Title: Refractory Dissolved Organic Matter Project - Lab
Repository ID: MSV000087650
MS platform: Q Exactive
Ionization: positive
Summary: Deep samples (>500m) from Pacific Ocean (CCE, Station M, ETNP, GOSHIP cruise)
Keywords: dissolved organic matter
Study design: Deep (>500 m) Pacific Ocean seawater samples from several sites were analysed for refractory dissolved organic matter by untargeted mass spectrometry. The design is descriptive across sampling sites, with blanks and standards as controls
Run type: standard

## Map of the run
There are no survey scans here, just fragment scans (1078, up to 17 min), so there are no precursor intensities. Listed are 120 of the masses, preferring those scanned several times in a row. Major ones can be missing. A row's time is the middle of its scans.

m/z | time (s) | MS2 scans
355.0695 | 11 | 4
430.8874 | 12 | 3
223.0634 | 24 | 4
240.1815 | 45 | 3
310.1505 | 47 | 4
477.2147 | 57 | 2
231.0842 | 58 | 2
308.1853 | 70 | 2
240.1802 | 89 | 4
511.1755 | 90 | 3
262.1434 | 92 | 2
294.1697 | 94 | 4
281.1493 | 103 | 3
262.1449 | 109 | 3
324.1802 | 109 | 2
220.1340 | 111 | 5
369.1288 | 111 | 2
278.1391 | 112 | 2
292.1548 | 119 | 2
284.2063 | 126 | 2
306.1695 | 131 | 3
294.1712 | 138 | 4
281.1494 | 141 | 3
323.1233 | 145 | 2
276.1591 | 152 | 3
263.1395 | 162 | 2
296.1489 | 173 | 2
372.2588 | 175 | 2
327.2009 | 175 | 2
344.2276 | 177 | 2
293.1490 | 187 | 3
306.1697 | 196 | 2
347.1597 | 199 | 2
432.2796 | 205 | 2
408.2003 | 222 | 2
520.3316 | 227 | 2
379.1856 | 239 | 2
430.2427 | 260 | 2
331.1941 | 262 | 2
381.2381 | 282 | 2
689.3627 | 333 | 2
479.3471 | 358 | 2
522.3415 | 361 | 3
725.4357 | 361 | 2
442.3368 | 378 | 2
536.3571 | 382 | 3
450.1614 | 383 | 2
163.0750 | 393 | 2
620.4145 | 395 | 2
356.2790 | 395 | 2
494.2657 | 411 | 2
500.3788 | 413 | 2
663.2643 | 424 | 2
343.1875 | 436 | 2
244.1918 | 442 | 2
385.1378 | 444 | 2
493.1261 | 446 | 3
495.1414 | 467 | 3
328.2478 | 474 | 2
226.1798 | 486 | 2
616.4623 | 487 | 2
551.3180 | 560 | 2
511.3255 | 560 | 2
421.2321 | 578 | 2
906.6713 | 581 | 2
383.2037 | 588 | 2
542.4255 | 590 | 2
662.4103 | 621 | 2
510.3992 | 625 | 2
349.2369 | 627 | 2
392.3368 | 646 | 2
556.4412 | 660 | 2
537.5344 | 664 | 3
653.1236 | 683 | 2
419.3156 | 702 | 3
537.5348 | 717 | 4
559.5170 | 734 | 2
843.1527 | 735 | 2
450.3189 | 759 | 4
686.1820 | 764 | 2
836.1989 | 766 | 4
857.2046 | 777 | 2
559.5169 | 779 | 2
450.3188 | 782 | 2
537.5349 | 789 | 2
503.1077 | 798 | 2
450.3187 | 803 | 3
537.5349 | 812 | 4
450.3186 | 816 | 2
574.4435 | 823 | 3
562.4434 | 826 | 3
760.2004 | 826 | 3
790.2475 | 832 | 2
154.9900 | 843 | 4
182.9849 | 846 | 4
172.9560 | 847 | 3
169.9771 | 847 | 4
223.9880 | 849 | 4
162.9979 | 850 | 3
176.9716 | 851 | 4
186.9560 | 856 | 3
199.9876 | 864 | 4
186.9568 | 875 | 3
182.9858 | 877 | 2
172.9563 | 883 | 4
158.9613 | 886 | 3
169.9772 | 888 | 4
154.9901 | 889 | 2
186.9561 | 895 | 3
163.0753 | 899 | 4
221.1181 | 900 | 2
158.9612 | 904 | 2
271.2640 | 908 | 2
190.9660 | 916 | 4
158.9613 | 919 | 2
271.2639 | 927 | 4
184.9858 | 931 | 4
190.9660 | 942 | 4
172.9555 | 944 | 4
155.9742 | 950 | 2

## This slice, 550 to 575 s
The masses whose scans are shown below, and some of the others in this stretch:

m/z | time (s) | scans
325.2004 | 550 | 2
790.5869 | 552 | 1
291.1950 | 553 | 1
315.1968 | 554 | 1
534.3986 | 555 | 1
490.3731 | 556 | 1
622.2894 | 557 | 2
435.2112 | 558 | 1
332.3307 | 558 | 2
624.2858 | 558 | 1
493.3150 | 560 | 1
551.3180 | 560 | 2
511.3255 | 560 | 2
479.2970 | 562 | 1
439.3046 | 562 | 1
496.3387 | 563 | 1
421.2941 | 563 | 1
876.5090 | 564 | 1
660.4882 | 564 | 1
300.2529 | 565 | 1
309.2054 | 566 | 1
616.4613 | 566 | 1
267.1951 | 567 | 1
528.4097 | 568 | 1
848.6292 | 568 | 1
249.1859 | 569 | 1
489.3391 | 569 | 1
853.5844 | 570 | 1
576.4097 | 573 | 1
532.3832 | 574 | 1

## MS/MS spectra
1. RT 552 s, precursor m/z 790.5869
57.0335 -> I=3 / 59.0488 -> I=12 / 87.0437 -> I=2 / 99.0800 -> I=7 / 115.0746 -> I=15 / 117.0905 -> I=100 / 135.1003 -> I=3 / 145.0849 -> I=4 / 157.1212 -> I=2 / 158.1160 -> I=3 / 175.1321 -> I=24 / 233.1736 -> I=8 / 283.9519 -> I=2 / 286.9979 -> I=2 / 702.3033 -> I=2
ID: [M+NH4]+ of C39H80O14, probably CC(O)COC(C)COC(C)COC(C)COC(C)COC(C)COC(C)COC(C)COC(C)COC(C)COC(C)COC(C)COC(C)CO. Class: Organooxygen compounds.
Chance of each structure for C39H80O14 [M+NH4]+:
  CC(O)COC(C)COC(C)COC(C)COC(C)COC(C)COC(C)COC(C)COC(C)COC(C)COC(C)COC(C)COC(C)CO: 0.74
  not listed: 0.26
Fragment ions:
  59.0488 = C3H7O+
  99.0800 = C6H11O+
  115.0746 = C6H11O2+
  117.0905 = C6H13O2+
  175.1321 = C9H19O3+
  233.1736 = C12H25O4+

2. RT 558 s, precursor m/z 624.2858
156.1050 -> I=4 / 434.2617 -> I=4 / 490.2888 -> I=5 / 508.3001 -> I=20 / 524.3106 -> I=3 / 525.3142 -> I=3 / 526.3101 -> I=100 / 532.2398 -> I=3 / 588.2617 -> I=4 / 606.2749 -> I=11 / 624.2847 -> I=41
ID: Formula only (level 4): C35H40F3N3O2S, [M+H]+.
Fragment ions:
  508.3001 = C32H40F2NO2+
  526.3101 = C35H41FNO2+ loss of F2N2S
  588.2617 = C35H37F3N3S+ loss of 2 H2O
  606.2749 = C35H39F3N3OS+ loss of H2O
  624.2847 = C35H41F3N3O2S+ precursor

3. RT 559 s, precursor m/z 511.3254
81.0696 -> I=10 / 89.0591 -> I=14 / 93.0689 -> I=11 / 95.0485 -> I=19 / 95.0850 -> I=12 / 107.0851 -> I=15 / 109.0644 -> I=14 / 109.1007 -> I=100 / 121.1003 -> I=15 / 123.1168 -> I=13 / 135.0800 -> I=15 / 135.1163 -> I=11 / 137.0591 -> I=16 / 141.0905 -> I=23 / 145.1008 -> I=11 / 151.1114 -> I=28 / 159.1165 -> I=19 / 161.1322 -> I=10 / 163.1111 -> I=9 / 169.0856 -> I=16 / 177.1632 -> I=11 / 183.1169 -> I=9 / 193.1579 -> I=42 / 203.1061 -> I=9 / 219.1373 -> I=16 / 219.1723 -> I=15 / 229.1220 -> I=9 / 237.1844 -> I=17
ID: Ion C28H47O8+, likely [M+H]+ of C28H46O8; structure open.
Fragment ions:
  81.0696 = C6H9+
  93.0689 = C7H9+
  95.0485 = C6H7O+
  95.0850 = C7H11+
  107.0851 = C8H11+
  109.0644 = C7H9O+
  109.1007 = C8H13+
  121.1003 = C9H13+
  123.1168 = C9H15+
  135.0800 = C9H11O+
  135.1163 = C10H15+
  137.0591 = C8H9O2+
  141.0905 = C8H13O2+
  145.1008 = C11H13+
  151.1114 = C10H15O+
  159.1165 = C12H15+
  161.1322 = C12H17+
  163.1111 = C11H15O+
  169.0856 = C9H13O3+
  177.1632 = C13H21+
  183.1169 = C14H15+
  193.1579 = C13H21O+
  203.1061 = C13H15O2+
  219.1373 = C14H19O2+
  229.1220 = C15H17O2+
  237.1844 = C15H25O2+

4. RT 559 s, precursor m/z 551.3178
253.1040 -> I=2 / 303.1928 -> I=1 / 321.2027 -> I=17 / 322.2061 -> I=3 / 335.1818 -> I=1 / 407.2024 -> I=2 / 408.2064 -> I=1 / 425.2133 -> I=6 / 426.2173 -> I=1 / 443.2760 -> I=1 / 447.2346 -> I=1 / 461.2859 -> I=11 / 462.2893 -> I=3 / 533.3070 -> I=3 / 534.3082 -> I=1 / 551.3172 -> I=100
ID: Ion C28H48NaO9+, likely [M+Na]+ of C28H48O9; structure open.
Fragment ions:
  253.1040 = C11H18NaO5+
  303.1928 = C17H28NaO3+
  321.2027 = C17H30NaO4+
  335.1818 = C17H28NaO5+
  407.2024 = C20H32NaO7+
  425.2133 = C20H34NaO8+
  447.2346 = C23H36NaO7+
  461.2859 = C25H42NaO6+ loss of C3H6O3
  533.3070 = C28H46NaO8+ loss of H2O
  551.3172 = C28H48NaO9+ precursor

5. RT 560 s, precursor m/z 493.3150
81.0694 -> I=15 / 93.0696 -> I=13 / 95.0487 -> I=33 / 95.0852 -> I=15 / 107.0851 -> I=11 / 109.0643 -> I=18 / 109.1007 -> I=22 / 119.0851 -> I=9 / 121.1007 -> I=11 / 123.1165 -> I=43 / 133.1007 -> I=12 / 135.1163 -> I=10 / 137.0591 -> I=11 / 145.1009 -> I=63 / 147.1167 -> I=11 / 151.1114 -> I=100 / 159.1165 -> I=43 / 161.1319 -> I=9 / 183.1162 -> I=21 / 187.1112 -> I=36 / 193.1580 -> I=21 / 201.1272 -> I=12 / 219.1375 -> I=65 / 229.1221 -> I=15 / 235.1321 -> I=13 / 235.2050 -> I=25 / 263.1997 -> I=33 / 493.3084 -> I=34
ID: Appears at about the same time as scan 3, and together they fit one molecule, C28H46O8, as [M+H]+ there and [M+H-H2O]+ here. The ion is then C28H45O7+.
Fragment ions:
  81.0694 = C6H9+
  93.0696 = C7H9+
  95.0487 = C6H7O+
  95.0852 = C7H11+
  107.0851 = C8H11+
  109.0643 = C7H9O+
  109.1007 = C8H13+
  119.0851 = C9H11+
  121.1007 = C9H13+
  123.1165 = C9H15+
  133.1007 = C10H13+
  135.1163 = C10H15+
  137.0591 = C8H9O2+
  145.1009 = C11H13+
  147.1167 = C11H15+
  151.1114 = C10H15O+
  159.1165 = C12H15+
  161.1319 = C12H17+
  183.1162 = C14H15+
  187.1112 = C13H15O+
  193.1580 = C13H21O+
  201.1272 = C14H17O+
  219.1375 = C14H19O2+
  229.1221 = C15H17O2+
  235.1321 = C14H19O3+
  235.2050 = C16H27O+
  263.1997 = C17H27O2+

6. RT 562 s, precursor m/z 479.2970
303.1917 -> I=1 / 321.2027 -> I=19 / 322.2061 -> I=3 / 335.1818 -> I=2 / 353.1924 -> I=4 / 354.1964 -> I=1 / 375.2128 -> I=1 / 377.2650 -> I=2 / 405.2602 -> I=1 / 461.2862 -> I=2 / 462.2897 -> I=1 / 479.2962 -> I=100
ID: Ion C25H44NaO7+, likely [M+Na]+ of C25H44O7; structure open.
Fragment ions:
  321.2027 = C17H30NaO4+
  335.1818 = C17H28NaO5+
  353.1924 = C17H30NaO6+
  377.2650 = C21H38NaO4+
  461.2862 = C25H42NaO6+ loss of H2O
  479.2962 = C25H44NaO7+ precursor

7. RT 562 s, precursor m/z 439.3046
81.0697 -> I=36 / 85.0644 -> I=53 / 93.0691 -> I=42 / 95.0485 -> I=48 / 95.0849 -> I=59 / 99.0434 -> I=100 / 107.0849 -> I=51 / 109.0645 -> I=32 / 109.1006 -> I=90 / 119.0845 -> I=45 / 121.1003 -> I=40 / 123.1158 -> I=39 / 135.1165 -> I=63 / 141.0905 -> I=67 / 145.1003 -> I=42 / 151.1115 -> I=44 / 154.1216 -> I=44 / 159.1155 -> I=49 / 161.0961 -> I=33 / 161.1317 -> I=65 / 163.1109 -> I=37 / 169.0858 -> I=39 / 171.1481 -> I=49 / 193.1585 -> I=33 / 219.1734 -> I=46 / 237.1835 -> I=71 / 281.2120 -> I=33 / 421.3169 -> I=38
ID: Ion C25H43O6+, likely [M+H]+ of C25H42O6; structure open.
Fragment ions:
  81.0697 = C6H9+
  85.0644 = C5H9O+
  93.0691 = C7H9+
  95.0485 = C6H7O+
  95.0849 = C7H11+
  99.0434 = C5H7O2+
  107.0849 = C8H11+
  109.0645 = C7H9O+
  109.1006 = C8H13+
  119.0845 = C9H11+
  121.1003 = C9H13+
  123.1158 = C9H15+
  135.1165 = C10H15+
  141.0905 = C8H13O2+
  145.1003 = C11H13+
  151.1115 = C10H15O+
  159.1155 = C12H15+
  161.0961 = C11H13O+
  161.1317 = C12H17+
  163.1109 = C11H15O+
  169.0858 = C9H13O3+
  193.1585 = C13H21O+
  219.1734 = C15H23O+
  237.1835 = C15H25O2+

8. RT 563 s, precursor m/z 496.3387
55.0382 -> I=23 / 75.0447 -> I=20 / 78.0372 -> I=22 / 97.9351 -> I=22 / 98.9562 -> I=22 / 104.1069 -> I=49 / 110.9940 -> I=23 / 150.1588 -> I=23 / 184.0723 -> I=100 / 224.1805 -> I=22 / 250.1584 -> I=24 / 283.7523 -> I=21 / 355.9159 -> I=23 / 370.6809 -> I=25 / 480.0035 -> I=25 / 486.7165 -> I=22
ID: LPC 16:0, C24H50NO7P, [M+H]+; lysophosphatidylcholine by its class-specific fragments.
Fragment ions:
  75.0447 = C3H7O2+
  104.1069 = C5H14NO+
  110.9940 = C4HNO3+•
  184.0723 = C5H15NO4P+
  250.1584 = C18H20N+

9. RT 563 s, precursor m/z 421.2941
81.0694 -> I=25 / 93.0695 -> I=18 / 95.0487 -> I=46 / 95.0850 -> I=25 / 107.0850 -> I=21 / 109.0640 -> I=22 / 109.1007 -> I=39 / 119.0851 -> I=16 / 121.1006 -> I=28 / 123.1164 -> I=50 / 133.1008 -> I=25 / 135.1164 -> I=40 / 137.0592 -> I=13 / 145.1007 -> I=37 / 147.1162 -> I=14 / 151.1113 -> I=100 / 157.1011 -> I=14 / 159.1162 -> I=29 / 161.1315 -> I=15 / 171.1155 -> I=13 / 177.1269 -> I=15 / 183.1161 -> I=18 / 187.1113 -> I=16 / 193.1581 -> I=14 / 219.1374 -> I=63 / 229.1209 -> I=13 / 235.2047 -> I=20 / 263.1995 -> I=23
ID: Ion formula C25H41O5+; adduct and structure open. Class: Prenol lipids.
Fragment ions:
  81.0694 = C6H9+
  93.0695 = C7H9+
  95.0487 = C6H7O+
  95.0850 = C7H11+
  107.0850 = C8H11+
  109.0640 = C7H9O+
  109.1007 = C8H13+
  119.0851 = C9H11+
  121.1006 = C9H13+
  123.1164 = C9H15+
  133.1008 = C10H13+
  135.1164 = C10H15+
  137.0592 = C8H9O2+
  145.1007 = C11H13+
  147.1162 = C11H15+
  151.1113 = C10H15O+
  157.1011 = C12H13+
  159.1162 = C12H15+
  161.1315 = C12H17+
  171.1155 = C13H15+
  177.1269 = C12H17O+
  183.1161 = C14H15+
  187.1113 = C13H15O+
  193.1581 = C13H21O+
  219.1374 = C14H19O2+
  229.1209 = C15H17O2+
  235.2047 = C16H27O+
  263.1995 = C17H27O2+

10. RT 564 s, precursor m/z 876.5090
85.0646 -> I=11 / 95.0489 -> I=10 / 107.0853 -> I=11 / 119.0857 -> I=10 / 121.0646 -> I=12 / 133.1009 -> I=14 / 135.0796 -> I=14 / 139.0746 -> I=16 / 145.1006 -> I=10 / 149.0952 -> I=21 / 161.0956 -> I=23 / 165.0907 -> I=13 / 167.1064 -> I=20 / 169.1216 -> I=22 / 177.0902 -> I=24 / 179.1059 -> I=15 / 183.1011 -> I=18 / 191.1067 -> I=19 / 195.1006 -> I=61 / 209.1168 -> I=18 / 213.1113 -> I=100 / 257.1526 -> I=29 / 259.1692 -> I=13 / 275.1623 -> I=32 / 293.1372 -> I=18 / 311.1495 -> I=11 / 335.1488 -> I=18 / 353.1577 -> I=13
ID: Likely pectenotoxin 2, CC1=CC(C)CC2(C)CCC(O2)C23CCC(C)(CC(O2)C2OC(C)(CC2=O)C(O)C2CCC4(CCCC(O4)C(C)C(=O)OC4CC(C5(O)OCCC(C)C5O)OC4C=C1)O2)O3 or a close isomer (C47H70O14, [M+NH4]+). Class: Macrolides and analogues.
Chance of each structure for C47H70O14 [M+NH4]+:
  pectenotoxin 2, CC1=CC(C)CC2(C)CCC(O2)C23CCC(C)(CC(O2)C2OC(C)(CC2=O)C(O)C2CCC4(CCCC(O4)C(C)C(=O)OC4CC(C5(O)OCCC(C)C5O)OC4C=C1)O2)O3: 0.46
  CC1=CC(C)CC2(C)CCC(O2)C23CCC(C)(CC(O2)C2OC(C)(CC2=O)C2OC4(CCCC(O4)C(C)C(=O)OC4CC(C5(O)OCCC(C)C5O)OC4C=C1)CCC2O)O3: 0.10
  not listed: 0.44
Fragment ions:
  85.0646 = C5H9O+
  95.0489 = C6H7O+
  107.0853 = C8H11+
  119.0857 = C9H11+
  121.0646 = C8H9O+
  133.1009 = C10H13+
  135.0796 = C9H11O+
  139.0746 = C8H11O2+
  145.1006 = C11H13+
  149.0952 = C10H13O+
  161.0956 = C11H13O+
  165.0907 = C10H13O2+
  167.1064 = C10H15O2+
  169.1216 = C10H17O2+
  177.0902 = C11H13O2+
  179.1059 = C11H15O2+
  183.1011 = C10H15O3+
  191.1067 = C12H15O2+
  195.1006 = C11H15O3+
  209.1168 = C12H17O3+
  213.1113 = C11H17O4+
  257.1526 = C17H21O2+
  259.1692 = C17H23O2+
  275.1623 = C17H23O3+
  293.1372 = C16H21O5+
  311.1495 = C19H21NO3+•
  335.1488 = C18H23O6+
  353.1577 = C18H25O7+

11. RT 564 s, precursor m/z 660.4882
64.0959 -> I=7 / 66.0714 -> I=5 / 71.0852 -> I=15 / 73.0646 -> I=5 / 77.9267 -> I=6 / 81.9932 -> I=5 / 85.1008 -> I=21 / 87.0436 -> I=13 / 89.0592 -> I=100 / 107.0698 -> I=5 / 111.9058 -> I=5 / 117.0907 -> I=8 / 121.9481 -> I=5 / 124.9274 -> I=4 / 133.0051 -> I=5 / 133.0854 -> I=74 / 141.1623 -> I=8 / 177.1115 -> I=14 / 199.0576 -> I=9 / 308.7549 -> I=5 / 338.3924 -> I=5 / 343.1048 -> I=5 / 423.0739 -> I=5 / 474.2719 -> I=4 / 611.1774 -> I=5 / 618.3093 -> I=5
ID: Tentatively CCCCCCCCCCOCCOCCOCCOCCOCCOCCOCCOCCOCCOCCOCCO or a related isomer (C32H66O12, [M+NH4]+). Class: Organooxygen compounds.
Fragment ions:
  71.0852 = C5H11+
  73.0646 = C4H9O+
  85.1008 = C6H13+
  87.0436 = C4H7O2+
  89.0592 = C4H9O2+
  107.0698 = C4H11O3+
  117.0907 = C6H13O2+
  133.0854 = C6H13O3+
  177.1115 = C8H17O4+

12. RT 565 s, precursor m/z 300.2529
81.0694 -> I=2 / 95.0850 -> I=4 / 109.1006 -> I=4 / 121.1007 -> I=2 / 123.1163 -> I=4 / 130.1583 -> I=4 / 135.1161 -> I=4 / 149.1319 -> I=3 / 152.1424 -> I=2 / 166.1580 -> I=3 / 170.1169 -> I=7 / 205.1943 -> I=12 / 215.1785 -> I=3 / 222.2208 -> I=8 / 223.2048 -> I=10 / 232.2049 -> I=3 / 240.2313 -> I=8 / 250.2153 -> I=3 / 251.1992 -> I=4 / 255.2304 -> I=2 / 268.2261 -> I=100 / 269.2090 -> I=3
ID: Ion formula C17H34NO3+; adduct and structure open.
Chance of each structure for C17H33NO3 [M+H]+:
  9-(octylamino)-9-oxononanoic acid, CCCCCCCCNC(=O)CCCCCCCC(=O)O: 0.11
  not listed: 0.89
Fragment ions:
  95.0850 = C7H11+
  109.1006 = C8H13+
  170.1169 = C9H16NO2+
  205.1943 = C15H25+
  222.2208 = C15H28N+ loss of C2H6O3
  223.2048 = C15H27O+ loss of C2H7NO2
  240.2313 = C15H30NO+ loss of C2H4O2
  251.1992 = C16H27O2+
  268.2261 = C16H30NO2+ loss of CH4O

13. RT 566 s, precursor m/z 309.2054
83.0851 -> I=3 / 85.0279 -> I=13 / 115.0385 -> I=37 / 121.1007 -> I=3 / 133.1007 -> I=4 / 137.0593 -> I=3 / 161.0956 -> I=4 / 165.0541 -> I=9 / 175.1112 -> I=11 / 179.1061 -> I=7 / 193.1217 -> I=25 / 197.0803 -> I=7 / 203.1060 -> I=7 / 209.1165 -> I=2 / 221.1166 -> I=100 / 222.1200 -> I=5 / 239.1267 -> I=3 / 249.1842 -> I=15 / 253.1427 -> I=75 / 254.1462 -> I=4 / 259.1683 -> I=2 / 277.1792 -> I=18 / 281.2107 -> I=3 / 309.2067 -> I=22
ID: Ion formula C18H29O4+; adduct and structure open.
Fragment ions:
  85.0279 = C4H5O2+
  115.0385 = C5H7O3+
  133.1007 = C10H13+
  165.0541 = C9H9O3+
  175.1112 = C12H15O+
  179.1061 = C11H15O2+
  193.1217 = C12H17O2+
  197.0803 = C10H13O4+
  221.1166 = C13H17O3+ loss of C5H12O
  249.1842 = C16H25O2+ loss of C2H4O2
  253.1427 = C14H21O4+ loss of C4H8
  277.1792 = C17H25O3+ loss of CH4O
  309.2067 = C18H29O4+ precursor

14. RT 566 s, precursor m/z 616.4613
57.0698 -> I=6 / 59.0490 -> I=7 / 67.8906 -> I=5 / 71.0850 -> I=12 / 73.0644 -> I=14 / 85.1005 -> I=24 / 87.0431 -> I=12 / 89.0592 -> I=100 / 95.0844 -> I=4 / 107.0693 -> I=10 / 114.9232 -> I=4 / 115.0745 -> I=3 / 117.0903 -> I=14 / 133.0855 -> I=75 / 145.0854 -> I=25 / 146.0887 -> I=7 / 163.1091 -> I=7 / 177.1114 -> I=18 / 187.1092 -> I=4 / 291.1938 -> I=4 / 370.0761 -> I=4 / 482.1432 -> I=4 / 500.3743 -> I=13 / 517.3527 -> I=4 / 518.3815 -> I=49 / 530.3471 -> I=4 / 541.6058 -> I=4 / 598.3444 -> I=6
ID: Ion C30H66NO11+, likely [M+NH4]+ of C30H62O11; structure open. Class: Organooxygen compounds.
Chance of each structure for C30H62O11 [M+NH4]+:
  CCCCCCCCCCOCCOCCOCCOCCOCCOCCOCCOCCOCCOCCO: 0.46
  not listed: 0.54
Fragment ions:
  57.0698 = C4H9+
  59.0490 = C3H7O+
  71.0850 = C5H11+
  73.0644 = C4H9O+
  85.1005 = C6H13+
  87.0431 = C4H7O2+
  89.0592 = C4H9O2+
  95.0844 = C7H11+
  107.0693 = C4H11O3+
  117.0903 = C6H13O2+
  133.0855 = C6H13O3+
  145.0854 = C7H13O3+
  177.1114 = C8H17O4+
  291.1938 = C18H27O3+

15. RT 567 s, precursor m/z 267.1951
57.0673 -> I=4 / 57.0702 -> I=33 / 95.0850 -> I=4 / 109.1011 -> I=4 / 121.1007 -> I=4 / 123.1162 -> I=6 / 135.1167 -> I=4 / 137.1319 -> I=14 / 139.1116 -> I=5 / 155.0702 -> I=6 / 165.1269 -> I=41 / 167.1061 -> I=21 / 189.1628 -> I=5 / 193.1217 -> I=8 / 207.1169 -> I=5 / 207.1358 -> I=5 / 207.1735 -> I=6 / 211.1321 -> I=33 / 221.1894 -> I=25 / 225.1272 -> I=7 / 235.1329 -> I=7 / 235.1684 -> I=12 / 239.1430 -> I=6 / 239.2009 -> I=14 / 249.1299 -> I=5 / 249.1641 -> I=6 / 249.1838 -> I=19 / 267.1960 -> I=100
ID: Ion formula C16H27O3+; adduct and structure open.
Fragment ions:
  57.0702 = C4H9+
  95.0850 = C7H11+
  109.1011 = C8H13+
  121.1007 = C9H13+
  123.1162 = C9H15+
  135.1167 = C10H15+
  137.1319 = C10H17+
  139.1116 = C9H15O+
  155.0702 = C8H11O3+
  165.1269 = C11H17O+
  167.1061 = C10H15O2+
  189.1628 = C14H21+ loss of C2H6O3
  193.1217 = C12H17O2+ loss of C4H10O
  207.1735 = C14H23O+ loss of C2H4O2
  211.1321 = C12H19O3+ loss of C4H8
  221.1894 = C15H25O+ loss of CH2O2
  235.1684 = C15H23O2+ loss of CH4O
  249.1838 = C16H25O2+ loss of H2O
  267.1960 = C16H27O3+ precursor

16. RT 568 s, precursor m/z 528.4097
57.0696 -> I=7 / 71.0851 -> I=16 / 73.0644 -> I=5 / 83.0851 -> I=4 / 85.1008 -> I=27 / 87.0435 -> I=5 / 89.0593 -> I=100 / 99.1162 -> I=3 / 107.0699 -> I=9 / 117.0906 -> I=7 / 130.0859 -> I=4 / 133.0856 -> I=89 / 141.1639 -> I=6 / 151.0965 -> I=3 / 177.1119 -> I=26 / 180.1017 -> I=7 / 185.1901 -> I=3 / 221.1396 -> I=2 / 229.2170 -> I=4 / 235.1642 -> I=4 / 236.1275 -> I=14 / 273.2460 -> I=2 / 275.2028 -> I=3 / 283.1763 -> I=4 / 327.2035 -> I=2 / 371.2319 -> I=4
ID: Likely CCCCCCCCCCOCCOCCOCCOCCOCCOCCOCCOCCO or a close isomer (C26H54O9, [M+NH4]+). Class: Organooxygen compounds.
Fragment ions:
  57.0696 = C4H9+
  71.0851 = C5H11+
  73.0644 = C4H9O+
  85.1008 = C6H13+
  87.0435 = C4H7O2+
  89.0593 = C4H9O2+
  107.0699 = C4H11O3+
  117.0906 = C6H13O2+
  133.0856 = C6H13O3+
  141.1639 = C10H21+
  177.1119 = C8H17O4+
  180.1017 = C10H14NO2+
  236.1275 = C13H18NO3+

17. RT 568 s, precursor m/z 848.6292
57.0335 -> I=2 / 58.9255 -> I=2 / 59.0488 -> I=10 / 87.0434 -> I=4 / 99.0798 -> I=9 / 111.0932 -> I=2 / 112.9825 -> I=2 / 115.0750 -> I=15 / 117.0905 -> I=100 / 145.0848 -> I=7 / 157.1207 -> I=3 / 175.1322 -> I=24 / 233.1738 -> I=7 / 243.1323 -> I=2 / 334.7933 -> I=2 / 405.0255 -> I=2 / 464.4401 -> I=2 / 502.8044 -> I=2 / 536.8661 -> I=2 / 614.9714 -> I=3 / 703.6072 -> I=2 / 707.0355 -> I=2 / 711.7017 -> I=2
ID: [M+NH4]+ of C42H86O15, probably CC(O)COC(C)COC(C)COC(C)COC(C)COC(C)COC(C)COC(C)COC(C)COC(C)COC(C)COC(C)COC(C)COC(C)CO. Class: Organooxygen compounds.
Chance of each structure for C42H86O15 [M+NH4]+:
  CC(O)COC(C)COC(C)COC(C)COC(C)COC(C)COC(C)COC(C)COC(C)COC(C)COC(C)COC(C)COC(C)COC(C)CO: 0.75
  not listed: 0.25
Fragment ions:
  59.0488 = C3H7O+
  99.0798 = C6H11O+
  115.0750 = C6H11O2+
  117.0905 = C6H13O2+
  145.0848 = C7H13O3+
  175.1322 = C9H19O3+
  233.1738 = C12H25O4+

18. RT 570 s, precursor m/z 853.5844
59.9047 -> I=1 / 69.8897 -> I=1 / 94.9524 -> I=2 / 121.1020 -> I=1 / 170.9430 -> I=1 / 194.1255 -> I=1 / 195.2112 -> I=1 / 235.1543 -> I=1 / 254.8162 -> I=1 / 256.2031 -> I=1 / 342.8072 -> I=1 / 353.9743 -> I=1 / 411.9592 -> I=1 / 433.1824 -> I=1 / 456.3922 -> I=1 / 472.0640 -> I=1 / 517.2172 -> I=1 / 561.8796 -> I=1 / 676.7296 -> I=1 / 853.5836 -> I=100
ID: Appears at about the same time as scan 17, and the two masses fit one molecule, C42H86O15, as [M+NH4]+ there and [M+Na]+ here. That would make the ion C42H86NaO15+.

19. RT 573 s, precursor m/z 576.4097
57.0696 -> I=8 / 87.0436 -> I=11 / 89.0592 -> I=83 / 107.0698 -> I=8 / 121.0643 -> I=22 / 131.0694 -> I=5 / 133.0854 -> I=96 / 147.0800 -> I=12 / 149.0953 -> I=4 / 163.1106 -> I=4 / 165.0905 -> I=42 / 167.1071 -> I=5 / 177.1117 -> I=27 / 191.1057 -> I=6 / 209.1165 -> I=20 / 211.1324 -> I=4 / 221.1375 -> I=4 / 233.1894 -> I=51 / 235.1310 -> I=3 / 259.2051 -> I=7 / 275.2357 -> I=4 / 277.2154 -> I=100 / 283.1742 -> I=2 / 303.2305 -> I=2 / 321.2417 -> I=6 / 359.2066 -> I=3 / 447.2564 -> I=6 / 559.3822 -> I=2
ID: Tentatively Anapoe-X-114, CC(C)(C)CC(C)(C)c1ccc(OCCOCCOCCOCCOCCOCCOCCOCCO)cc1 (C30H54O9, [M+NH4]+).
Chance of each structure for C30H54O9 [M+NH4]+:
  Anapoe-X-114, CC(C)(C)CC(C)(C)c1ccc(OCCOCCOCCOCCOCCOCCOCCOCCO)cc1: 0.53
  CCCCCCCCc1ccc(OCCOCCOCCOCCOCCOCCOCCOCCO)cc1: 0.11
  not listed: 0.36
Fragment ions:
  57.0696 = C4H9+
  87.0436 = C4H7O2+
  89.0592 = C4H9O2+
  107.0698 = C4H11O3+
  121.0643 = C8H9O+
  131.0694 = C6H11O3+
  133.0854 = C6H13O3+
  147.0800 = C10H11O+
  149.0953 = C10H13O+
  165.0905 = C10H13O2+
  167.1071 = C10H15O2+
  177.1117 = C8H17O4+
  191.1057 = C12H15O2+
  209.1165 = C12H17O3+
  233.1894 = C16H25O+
  259.2051 = C18H27O+
  277.2154 = C18H29O2+
  447.2564 = C22H39O9+

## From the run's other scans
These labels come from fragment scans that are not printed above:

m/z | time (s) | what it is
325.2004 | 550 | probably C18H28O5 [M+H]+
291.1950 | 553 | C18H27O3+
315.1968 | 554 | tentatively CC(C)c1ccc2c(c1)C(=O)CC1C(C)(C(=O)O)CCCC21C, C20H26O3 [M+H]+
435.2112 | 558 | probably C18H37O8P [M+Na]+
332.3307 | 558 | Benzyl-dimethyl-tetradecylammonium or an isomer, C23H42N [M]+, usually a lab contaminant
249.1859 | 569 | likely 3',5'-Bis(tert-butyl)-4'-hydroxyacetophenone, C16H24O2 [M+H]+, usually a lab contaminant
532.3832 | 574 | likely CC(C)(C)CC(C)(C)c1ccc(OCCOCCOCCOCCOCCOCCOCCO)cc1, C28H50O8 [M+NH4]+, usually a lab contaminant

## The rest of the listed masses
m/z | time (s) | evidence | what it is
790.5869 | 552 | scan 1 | likely CC(O)COC(C)COC(C)COC(C)COC(C)COC(C)COC(C)COC(C)COC(C)COC(C)COC(C)COC(C)COC(C)CO, C39H80O14 [M+NH4]+, usually a lab contaminant
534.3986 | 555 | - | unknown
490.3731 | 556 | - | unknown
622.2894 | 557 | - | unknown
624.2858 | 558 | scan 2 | probably C35H40F3N3O2S [M+H]+
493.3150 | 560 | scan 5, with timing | probably [M+H-H2O]+ of the molecule that gives 511.3255 (C28H46O8)
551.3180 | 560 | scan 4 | probably C28H48O9 [M+Na]+
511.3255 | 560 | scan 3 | probably C28H46O8 [M+H]+
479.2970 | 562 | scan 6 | probably C25H44O7 [M+Na]+
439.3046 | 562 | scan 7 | probably C25H42O6 [M+H]+
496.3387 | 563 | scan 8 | LPC 16:0, C24H50NO7P [M+H]+
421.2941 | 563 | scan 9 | C25H41O5+
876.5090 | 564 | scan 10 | likely pectenotoxin 2 or an isomer, C47H70O14 [M+NH4]+
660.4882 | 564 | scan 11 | tentatively CCCCCCCCCCOCCOCCOCCOCCOCCOCCOCCOCCOCCOCCOCCO or an isomer, C32H66O12 [M+NH4]+, usually a lab contaminant
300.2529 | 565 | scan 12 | C17H34NO3+
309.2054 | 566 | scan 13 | C18H29O4+
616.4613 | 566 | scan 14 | probably C30H62O11 [M+NH4]+
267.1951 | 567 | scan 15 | C16H27O3+
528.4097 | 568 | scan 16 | likely CCCCCCCCCCOCCOCCOCCOCCOCCOCCOCCOCCO or an isomer, C26H54O9 [M+NH4]+, usually a lab contaminant
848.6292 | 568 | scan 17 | likely CC(O)COC(C)COC(C)COC(C)COC(C)COC(C)COC(C)COC(C)COC(C)COC(C)COC(C)COC(C)COC(C)COC(C)CO, C42H86O15 [M+NH4]+, usually a lab contaminant
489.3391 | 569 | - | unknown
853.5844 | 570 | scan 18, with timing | probably [M+Na]+ of the molecule that gives 848.6292 (C42H86O15), usually a lab contaminant
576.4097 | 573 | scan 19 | tentatively Anapoe-X-114, C30H54O9 [M+NH4]+, usually a lab contaminant

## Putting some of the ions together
- At 560 s, 2 masses probably come from one molecule, C28H46O8: 511.3255 [M+H]+ and 493.3150 [M+H-H2O]+.
- At 568 s, 2 masses probably come from one molecule, likely CC(O)COC(C)COC(C)COC(C)COC(C)COC(C)COC(C)COC(C)COC(C)COC(C)COC(C)COC(C)COC(C)COC(C)CO (C42H86O15), usually a lab contaminant: 848.6292 [M+NH4]+ and 853.5844 [M+Na]+.